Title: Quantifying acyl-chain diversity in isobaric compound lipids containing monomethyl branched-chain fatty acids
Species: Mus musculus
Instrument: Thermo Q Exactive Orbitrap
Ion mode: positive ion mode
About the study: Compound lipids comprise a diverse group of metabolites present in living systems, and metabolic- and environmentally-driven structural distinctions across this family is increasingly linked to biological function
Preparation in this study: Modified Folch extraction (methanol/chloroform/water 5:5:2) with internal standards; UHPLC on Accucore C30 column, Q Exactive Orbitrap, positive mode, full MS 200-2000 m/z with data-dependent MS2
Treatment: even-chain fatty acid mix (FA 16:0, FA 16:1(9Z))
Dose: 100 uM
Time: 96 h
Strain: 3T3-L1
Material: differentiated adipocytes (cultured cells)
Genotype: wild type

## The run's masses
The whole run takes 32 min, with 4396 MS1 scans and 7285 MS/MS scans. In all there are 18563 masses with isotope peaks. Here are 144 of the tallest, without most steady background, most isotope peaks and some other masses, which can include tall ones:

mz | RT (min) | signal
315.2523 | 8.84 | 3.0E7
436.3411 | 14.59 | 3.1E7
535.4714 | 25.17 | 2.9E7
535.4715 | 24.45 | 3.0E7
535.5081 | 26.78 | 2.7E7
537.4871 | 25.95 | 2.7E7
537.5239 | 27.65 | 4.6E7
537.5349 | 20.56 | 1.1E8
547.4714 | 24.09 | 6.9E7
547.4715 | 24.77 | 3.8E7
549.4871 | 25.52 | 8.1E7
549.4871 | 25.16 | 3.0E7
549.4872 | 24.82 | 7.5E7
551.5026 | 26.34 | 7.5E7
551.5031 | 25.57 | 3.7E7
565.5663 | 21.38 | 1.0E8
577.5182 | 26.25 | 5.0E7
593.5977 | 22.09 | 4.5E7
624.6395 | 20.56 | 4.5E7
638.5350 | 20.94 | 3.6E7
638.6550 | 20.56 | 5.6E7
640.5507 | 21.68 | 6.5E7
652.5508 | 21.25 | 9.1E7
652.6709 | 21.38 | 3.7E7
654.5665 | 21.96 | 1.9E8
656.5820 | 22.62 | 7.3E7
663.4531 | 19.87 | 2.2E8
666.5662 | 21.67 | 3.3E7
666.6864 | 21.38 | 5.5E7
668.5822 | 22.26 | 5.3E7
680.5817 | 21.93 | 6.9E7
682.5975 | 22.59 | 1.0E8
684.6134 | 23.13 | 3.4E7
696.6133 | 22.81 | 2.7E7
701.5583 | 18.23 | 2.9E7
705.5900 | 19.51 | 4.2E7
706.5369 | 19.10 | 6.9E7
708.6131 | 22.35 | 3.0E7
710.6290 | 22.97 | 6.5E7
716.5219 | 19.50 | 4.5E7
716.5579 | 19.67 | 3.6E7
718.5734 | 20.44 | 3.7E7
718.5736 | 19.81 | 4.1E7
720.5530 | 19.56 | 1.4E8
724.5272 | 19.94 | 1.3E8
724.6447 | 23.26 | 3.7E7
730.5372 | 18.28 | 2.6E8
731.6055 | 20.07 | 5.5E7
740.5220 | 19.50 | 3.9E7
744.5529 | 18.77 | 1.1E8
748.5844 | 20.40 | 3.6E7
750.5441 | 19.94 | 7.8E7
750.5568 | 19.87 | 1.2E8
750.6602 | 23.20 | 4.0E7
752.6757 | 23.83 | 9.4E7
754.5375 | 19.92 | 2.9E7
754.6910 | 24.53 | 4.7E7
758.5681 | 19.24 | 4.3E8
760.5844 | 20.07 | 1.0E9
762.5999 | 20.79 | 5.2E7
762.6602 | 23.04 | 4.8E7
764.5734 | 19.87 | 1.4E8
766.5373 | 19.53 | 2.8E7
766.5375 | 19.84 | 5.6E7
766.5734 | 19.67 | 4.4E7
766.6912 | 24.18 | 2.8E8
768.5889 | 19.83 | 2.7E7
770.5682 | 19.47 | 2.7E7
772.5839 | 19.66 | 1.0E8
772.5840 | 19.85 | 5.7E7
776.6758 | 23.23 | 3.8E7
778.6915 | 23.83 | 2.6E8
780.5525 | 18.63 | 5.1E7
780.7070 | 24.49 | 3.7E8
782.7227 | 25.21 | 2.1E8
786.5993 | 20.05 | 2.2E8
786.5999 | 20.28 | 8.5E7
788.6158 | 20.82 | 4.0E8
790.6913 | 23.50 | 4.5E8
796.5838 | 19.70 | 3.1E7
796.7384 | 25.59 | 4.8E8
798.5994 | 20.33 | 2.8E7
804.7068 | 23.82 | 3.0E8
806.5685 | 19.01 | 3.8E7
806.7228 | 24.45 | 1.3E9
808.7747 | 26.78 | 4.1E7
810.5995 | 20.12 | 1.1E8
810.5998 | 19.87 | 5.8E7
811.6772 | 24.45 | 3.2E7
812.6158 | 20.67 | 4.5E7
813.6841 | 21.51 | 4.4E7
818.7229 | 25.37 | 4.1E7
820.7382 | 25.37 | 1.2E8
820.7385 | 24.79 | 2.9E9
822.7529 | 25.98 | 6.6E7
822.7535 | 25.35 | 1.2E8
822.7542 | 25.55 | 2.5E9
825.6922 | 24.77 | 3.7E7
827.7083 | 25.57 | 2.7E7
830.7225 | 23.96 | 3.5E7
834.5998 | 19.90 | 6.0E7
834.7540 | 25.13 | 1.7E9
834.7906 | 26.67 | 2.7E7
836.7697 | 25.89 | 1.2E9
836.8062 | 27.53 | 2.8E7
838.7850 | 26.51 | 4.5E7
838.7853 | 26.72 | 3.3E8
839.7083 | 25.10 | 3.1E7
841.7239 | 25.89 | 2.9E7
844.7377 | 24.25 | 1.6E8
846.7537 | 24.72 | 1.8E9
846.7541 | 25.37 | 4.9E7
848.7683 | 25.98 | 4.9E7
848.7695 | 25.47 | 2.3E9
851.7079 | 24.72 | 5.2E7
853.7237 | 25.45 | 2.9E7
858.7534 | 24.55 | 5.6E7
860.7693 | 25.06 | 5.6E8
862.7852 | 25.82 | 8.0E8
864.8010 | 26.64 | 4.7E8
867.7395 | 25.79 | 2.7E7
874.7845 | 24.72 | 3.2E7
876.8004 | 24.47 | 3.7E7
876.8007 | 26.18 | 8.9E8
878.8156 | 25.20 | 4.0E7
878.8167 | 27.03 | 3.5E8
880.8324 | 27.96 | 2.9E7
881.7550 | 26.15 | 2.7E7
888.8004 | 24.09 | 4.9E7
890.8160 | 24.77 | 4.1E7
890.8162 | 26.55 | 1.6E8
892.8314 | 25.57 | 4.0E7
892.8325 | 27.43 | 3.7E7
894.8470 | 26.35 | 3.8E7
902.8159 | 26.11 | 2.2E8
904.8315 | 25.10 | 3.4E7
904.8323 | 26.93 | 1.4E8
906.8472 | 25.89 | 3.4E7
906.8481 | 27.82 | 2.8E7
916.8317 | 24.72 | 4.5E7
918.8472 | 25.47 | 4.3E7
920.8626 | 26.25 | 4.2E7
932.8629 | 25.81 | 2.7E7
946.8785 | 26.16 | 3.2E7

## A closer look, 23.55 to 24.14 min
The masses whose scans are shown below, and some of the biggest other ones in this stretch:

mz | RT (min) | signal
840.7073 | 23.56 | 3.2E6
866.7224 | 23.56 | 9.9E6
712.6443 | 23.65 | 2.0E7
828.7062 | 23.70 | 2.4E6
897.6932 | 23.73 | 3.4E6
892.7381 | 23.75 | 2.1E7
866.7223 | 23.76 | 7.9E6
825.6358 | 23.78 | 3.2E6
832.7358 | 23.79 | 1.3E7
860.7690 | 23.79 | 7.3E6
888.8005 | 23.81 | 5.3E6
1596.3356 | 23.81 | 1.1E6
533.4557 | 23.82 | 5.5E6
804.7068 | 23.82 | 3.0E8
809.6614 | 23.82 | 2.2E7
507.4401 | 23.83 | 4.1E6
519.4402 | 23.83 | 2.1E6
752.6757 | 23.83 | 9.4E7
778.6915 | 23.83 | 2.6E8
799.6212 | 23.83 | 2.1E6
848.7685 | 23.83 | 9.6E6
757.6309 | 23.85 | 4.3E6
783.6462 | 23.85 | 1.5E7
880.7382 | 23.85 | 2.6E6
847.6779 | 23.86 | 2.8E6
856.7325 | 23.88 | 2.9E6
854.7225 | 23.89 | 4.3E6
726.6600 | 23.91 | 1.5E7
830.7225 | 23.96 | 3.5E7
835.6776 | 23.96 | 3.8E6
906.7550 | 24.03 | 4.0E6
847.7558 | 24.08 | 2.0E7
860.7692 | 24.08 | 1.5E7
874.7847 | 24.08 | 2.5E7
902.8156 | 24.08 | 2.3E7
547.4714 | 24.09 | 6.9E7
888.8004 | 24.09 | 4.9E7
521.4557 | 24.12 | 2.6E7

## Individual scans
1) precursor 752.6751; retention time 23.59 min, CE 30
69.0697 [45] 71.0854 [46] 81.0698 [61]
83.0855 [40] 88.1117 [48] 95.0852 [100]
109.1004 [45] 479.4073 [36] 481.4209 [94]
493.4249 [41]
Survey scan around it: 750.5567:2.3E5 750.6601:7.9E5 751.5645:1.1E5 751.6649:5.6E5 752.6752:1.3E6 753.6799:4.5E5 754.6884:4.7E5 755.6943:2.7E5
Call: Ion formula C46H90NO6+; adduct and structure open. Estimated probability 1.00.
Peak assignments: 493.4249: C31H57O4+; 479.4073: C30H55O4+; 109.1004: C8H13+; 95.0852: C7H11+; 83.0855: C6H11+; 81.0698: C6H9+; 71.0854: C5H11+; 69.0697: C5H9+

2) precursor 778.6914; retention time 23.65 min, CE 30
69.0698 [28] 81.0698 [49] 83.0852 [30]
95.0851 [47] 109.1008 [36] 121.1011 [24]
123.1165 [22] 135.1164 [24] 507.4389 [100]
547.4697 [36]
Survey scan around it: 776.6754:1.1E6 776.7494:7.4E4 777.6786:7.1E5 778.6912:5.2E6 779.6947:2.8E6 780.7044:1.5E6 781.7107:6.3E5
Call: [M+NH4]+ of TG 45:2, C48H88O6 (rule-based lipid annotation).
Peak assignments: 547.4697: C35H63O4+; 507.4389: C32H59O4+; 135.1164: C10H15+; 123.1165: C9H15+; 121.1011: C9H13+; 109.1008: C8H13+; 95.0851: C7H11+; 83.0852: C6H11+; 81.0698: C6H9+; 69.0698: C5H9+

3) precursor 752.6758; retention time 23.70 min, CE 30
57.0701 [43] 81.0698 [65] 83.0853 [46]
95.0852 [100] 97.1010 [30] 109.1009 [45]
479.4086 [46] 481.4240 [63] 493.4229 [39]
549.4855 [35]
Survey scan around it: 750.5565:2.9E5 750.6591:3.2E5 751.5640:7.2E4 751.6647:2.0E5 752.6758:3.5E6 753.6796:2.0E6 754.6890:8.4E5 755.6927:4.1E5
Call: triacylglycerol; TG 43:1; C46H86O6; [M+NH4]+. Sum composition; the individual chains are not resolved.
Peak assignments: 549.4855: C35H65O4+; 493.4229: C31H57O4+; 481.4240: C30H57O4+; 479.4086: C30H55O4+; 109.1009: C8H13+; 97.1010: C7H13+; 95.0852: C7H11+; 83.0853: C6H11+; 81.0698: C6H9+; 57.0701: C4H9+

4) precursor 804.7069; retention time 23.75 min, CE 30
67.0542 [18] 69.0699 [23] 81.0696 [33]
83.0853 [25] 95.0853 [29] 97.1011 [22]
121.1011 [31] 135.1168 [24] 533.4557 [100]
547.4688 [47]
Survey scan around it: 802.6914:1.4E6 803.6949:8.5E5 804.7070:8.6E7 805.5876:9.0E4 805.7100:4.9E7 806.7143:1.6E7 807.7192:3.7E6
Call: [M+NH4]+ of TG 47:3, C50H90O6 (rule-based lipid annotation). Sum composition; the individual chains are not resolved.
Peak assignments: 547.4688: C35H63O4+; 533.4557: C34H61O4+; 135.1168: C10H15+; 121.1011: C9H13+; 97.1011: C7H13+; 95.0853: C7H11+; 83.0853: C6H11+; 81.0696: C6H9+; 69.0699: C5H9+; 67.0542: C5H7+

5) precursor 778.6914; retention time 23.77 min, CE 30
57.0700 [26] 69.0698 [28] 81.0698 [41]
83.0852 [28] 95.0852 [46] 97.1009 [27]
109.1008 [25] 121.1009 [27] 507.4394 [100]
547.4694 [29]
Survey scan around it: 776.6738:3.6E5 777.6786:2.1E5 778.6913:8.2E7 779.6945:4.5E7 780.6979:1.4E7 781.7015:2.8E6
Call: Level 3: TG 45:2 | C48H88O6 | [M+NH4]+. Sum composition; the individual chains are not resolved.
Peak assignments: 547.4694: C35H63O4+; 507.4394: C32H59O4+; 121.1009: C9H13+; 109.1008: C8H13+; 97.1009: C7H13+; 95.0852: C7H11+; 83.0852: C6H11+; 81.0698: C6H9+; 69.0698: C5H9+; 57.0700: C4H9+

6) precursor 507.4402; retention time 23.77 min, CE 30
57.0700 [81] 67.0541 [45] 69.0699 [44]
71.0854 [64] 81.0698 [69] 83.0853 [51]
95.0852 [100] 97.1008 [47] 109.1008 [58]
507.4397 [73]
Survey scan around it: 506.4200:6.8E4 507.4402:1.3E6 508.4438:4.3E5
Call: Elutes with scan 2, whose fragments include this mass, so it may be a piece broken off in the ion source. From this scan alone: Ion formula C32H59O4+; adduct and structure open. Possibly formed in the source. Estimated probability 0.98.
Peak assignments: 507.4397: precursor; 109.1008: C8H13+; 97.1008: C7H13+; 95.0852: C7H11+; 83.0853: C6H11+; 81.0698: C6H9+; 71.0854: C5H11+; 69.0699: C5H9+; 67.0541: C5H7+; 57.0700: C4H9+

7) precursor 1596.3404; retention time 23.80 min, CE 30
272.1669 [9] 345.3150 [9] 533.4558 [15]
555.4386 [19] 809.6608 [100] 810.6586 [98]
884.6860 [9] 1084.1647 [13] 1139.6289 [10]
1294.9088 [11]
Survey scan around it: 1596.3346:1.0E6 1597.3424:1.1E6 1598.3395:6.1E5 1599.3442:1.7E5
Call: Elutes with scan 4, and together they fit one molecule, C50H90O6, as [M+NH4]+ there and [2M+Na]+ here. That would make the ion C100H180NaO12+.

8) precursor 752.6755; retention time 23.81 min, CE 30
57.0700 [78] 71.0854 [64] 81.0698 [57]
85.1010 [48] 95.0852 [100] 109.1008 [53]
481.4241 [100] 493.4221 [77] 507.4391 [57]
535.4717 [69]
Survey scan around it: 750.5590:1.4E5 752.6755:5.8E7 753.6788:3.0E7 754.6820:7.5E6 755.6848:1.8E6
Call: [M+NH4]+ of TG 43:1, C46H86O6 (rule-based lipid annotation). Only the total of carbons and double bonds is known.
Peak assignments: 535.4717: C34H63O4+; 507.4391: C32H59O4+; 493.4221: C31H57O4+; 481.4241: C30H57O4+; 109.1008: C8H13+; 95.0852: C7H11+; 85.1010: C6H13+; 81.0698: C6H9+; 71.0854: C5H11+; 57.0700: C4H9+

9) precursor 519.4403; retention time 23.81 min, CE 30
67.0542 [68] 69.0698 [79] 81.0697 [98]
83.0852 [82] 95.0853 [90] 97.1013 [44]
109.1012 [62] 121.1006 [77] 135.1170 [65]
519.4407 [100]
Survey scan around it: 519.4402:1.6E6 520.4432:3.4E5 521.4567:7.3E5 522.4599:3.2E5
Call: Ion formula C33H59O4+; adduct and structure open. Estimated probability 0.93. Likely class: Glycerolipids.
Peak assignments: 519.4407: precursor; 135.1170: C10H15+; 121.1006: C9H13+; 109.1012: C8H13+; 97.1013: C7H13+; 95.0853: C7H11+; 83.0852: C6H11+; 81.0697: C6H9+; 69.0698: C5H9+; 67.0542: C5H7+

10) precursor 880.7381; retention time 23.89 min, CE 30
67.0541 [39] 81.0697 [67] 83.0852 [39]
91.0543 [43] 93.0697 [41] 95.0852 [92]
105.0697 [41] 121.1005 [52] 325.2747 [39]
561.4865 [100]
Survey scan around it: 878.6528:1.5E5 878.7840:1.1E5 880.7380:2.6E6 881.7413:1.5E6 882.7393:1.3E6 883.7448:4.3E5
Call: Ion formula C56H98NO6+; adduct and structure open. Estimated probability 0.99. Likely class: Glycerolipids.
Peak assignments: 561.4865: C36H65O4+; 325.2747: C23H35N+•; 121.1005: C9H13+; 105.0697: C8H9+; 95.0852: C7H11+; 93.0697: C7H9+; 91.0543: C7H7+; 83.0852: C6H11+; 81.0697: C6H9+; 67.0541: C5H7+

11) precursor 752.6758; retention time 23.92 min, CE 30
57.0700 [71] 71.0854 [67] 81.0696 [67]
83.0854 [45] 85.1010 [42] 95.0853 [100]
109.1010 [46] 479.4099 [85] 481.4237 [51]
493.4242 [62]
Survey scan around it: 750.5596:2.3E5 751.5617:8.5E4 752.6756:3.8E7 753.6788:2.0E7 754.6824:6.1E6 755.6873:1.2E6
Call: Lipid: TG 43:1 (C46H86O6, [M+NH4]+).
Peak assignments: 493.4242: C31H57O4+; 481.4237: C30H57O4+; 479.4099: C30H55O4+; 109.1010: C8H13+; 95.0853: C7H11+; 85.1010: C6H13+; 83.0854: C6H11+; 81.0696: C6H9+; 71.0854: C5H11+; 57.0700: C4H9+

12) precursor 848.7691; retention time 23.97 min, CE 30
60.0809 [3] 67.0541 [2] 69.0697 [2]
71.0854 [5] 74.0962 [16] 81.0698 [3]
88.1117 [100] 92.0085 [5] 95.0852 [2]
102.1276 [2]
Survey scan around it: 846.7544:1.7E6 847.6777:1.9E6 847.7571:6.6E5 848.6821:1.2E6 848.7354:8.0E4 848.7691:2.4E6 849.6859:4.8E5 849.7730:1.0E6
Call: Ion formula C53H102NO6+; adduct and structure open. Estimated probability 0.95. Likely class: Glycerolipids.
Peak assignments: 71.0854: C5H11+

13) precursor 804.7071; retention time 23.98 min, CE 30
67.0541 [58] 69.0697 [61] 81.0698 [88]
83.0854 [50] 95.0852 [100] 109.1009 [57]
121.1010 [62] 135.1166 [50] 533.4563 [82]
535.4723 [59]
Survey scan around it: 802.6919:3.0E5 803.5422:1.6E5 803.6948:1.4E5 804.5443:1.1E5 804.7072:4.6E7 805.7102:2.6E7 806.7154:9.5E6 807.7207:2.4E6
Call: Lipid: TG 47:3 (C50H90O6, [M+NH4]+). Only the total of carbons and double bonds is known.
Peak assignments: 535.4723: C34H63O4+; 533.4563: C34H61O4+; 135.1166: C10H15+; 121.1010: C9H13+; 109.1009: C8H13+; 95.0852: C7H11+; 83.0854: C6H11+; 81.0698: C6H9+; 69.0697: C5H9+; 67.0541: C5H7+

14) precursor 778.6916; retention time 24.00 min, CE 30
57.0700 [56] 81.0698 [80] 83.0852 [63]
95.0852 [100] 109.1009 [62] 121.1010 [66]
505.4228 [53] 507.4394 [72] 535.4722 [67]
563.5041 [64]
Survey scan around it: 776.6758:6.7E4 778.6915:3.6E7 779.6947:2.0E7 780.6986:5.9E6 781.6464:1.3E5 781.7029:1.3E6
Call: [M+NH4]+ of TG 45:2, C48H88O6 (rule-based lipid annotation).
Peak assignments: 535.4722: C34H63O4+; 507.4394: C32H59O4+; 505.4228: C32H57O4+; 121.1010: C9H13+; 109.1009: C8H13+; 95.0852: C7H11+; 83.0852: C6H11+; 81.0698: C6H9+; 57.0700: C4H9+

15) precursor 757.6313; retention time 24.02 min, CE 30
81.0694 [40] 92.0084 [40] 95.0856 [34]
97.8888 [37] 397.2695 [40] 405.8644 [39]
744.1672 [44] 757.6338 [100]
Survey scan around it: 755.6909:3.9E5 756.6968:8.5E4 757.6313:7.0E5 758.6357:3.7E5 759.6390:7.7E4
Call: This mass peaks at the same time as that of scan 3, and the two masses fit one molecule, C46H86O6, as [M+NH4]+ there and [M+Na]+ here. That would make the ion C46H86NaO6+.

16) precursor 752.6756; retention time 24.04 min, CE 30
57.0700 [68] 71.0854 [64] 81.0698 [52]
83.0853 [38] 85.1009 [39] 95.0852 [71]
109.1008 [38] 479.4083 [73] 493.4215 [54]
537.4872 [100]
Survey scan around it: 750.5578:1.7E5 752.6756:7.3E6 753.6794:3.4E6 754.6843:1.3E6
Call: [M+NH4]+ of TG 43:1, C46H86O6 (rule-based lipid annotation).
Peak assignments: 537.4872: C34H65O4+; 479.4083: C30H55O4+; 109.1008: C8H13+; 95.0852: C7H11+; 85.1009: C6H13+; 83.0853: C6H11+; 81.0698: C6H9+; 71.0854: C5H11+; 57.0700: C4H9+

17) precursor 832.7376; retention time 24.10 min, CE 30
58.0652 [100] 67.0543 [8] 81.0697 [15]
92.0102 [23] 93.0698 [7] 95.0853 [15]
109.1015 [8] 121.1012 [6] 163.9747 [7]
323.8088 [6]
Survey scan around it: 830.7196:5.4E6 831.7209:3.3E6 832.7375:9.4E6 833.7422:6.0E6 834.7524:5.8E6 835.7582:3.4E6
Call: Best ion formula, uncertain: C52H98NO6+. Estimated probability 0.84.
Peak assignments: 121.1012: C9H13+; 109.1015: C8H13+; 95.0853: C7H11+; 93.0698: C7H9+; 81.0697: C6H9+; 67.0543: C5H7+; 58.0652: C3H8N+

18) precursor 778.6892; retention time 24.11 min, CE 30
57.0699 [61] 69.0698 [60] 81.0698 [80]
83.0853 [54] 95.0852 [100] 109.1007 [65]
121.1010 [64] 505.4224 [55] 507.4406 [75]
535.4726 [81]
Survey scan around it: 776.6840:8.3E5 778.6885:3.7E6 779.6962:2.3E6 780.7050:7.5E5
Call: Lipid: TG 45:2 (C48H88O6, [M+NH4]+). Sum composition; the individual chains are not resolved.
Peak assignments: 535.4726: C34H63O4+; 507.4406: C32H59O4+; 505.4224: C32H57O4+; 121.1010: C9H13+; 109.1007: C8H13+; 95.0852: C7H11+; 83.0853: C6H11+; 81.0698: C6H9+; 69.0698: C5H9+; 57.0699: C4H9+

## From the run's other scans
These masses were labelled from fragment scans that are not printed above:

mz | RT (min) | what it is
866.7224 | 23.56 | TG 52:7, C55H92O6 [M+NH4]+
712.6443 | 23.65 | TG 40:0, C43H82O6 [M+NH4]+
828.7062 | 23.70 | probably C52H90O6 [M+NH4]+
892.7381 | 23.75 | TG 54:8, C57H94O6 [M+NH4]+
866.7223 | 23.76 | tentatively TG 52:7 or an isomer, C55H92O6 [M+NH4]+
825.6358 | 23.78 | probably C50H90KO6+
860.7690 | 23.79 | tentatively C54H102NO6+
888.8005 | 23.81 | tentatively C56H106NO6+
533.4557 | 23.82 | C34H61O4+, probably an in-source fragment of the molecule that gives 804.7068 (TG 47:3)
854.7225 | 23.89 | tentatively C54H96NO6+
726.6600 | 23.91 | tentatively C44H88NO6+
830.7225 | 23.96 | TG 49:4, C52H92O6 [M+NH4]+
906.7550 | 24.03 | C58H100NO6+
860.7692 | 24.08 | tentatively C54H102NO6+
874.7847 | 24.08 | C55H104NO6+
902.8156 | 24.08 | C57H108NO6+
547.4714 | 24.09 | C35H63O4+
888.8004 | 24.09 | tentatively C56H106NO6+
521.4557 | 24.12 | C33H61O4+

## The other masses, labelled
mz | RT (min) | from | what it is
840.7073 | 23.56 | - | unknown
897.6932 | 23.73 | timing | probably [M+Na]+ of the molecule that gives 892.7381 (TG 54:8)
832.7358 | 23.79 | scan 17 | tentatively C52H98NO6+
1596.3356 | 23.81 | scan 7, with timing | probably [2M+Na]+ of the molecule that gives 804.7068 (TG 47:3)
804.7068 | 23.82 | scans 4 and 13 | TG 47:3, C50H90O6 [M+NH4]+
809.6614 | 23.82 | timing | probably [M+Na]+ of the molecule that gives 804.7068 (TG 47:3)
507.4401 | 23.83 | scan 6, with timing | C32H59O4+, probably an in-source fragment of the molecule that gives 778.6915 (TG 45:2)
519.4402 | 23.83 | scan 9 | C33H59O4+
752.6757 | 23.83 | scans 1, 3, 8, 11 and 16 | TG 43:1, C46H86O6 [M+NH4]+
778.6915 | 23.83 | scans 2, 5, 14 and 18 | TG 45:2, C48H88O6 [M+NH4]+
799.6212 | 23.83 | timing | probably [M+K]+ of the molecule that gives 778.6915 (TG 45:2)
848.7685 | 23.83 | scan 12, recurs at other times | C53H102NO6+ (perhaps background, or a peak's tail)
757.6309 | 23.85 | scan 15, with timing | probably [M+Na]+ of the molecule that gives 752.6757 (TG 43:1)
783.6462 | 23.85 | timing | probably [M+Na]+ of the molecule that gives 778.6915 (TG 45:2)
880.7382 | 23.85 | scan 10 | C56H98NO6+
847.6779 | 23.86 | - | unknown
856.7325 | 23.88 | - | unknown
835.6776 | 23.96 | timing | probably [M+Na]+ of the molecule that gives 830.7225 (TG 49:4)
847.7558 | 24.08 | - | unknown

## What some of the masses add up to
- At 23.75 min, 2 masses probably come from one molecule, TG 54:8 (C57H94O6): 892.7381 [M+NH4]+ and 897.6932 [M+Na]+.
- At 23.82 min, 4 masses probably come from one molecule, TG 47:3 (C50H90O6): 804.7068 [M+NH4]+, 809.6614 [M+Na]+, 1596.3356 [2M+Na]+ and 533.4557 fragment.
- At 23.83 min, 4 masses probably come from one molecule, TG 45:2 (C48H88O6): 778.6915 [M+NH4]+, 783.6462 [M+Na]+, 799.6212 [M+K]+ and 507.4401 fragment.
- At 23.83 min, 2 masses probably come from one molecule, TG 43:1 (C46H86O6): 752.6757 [M+NH4]+ and 757.6309 [M+Na]+.
- At 23.96 min, 2 masses probably come from one molecule, TG 49:4 (C52H92O6): 830.7225 [M+NH4]+ and 835.6776 [M+Na]+.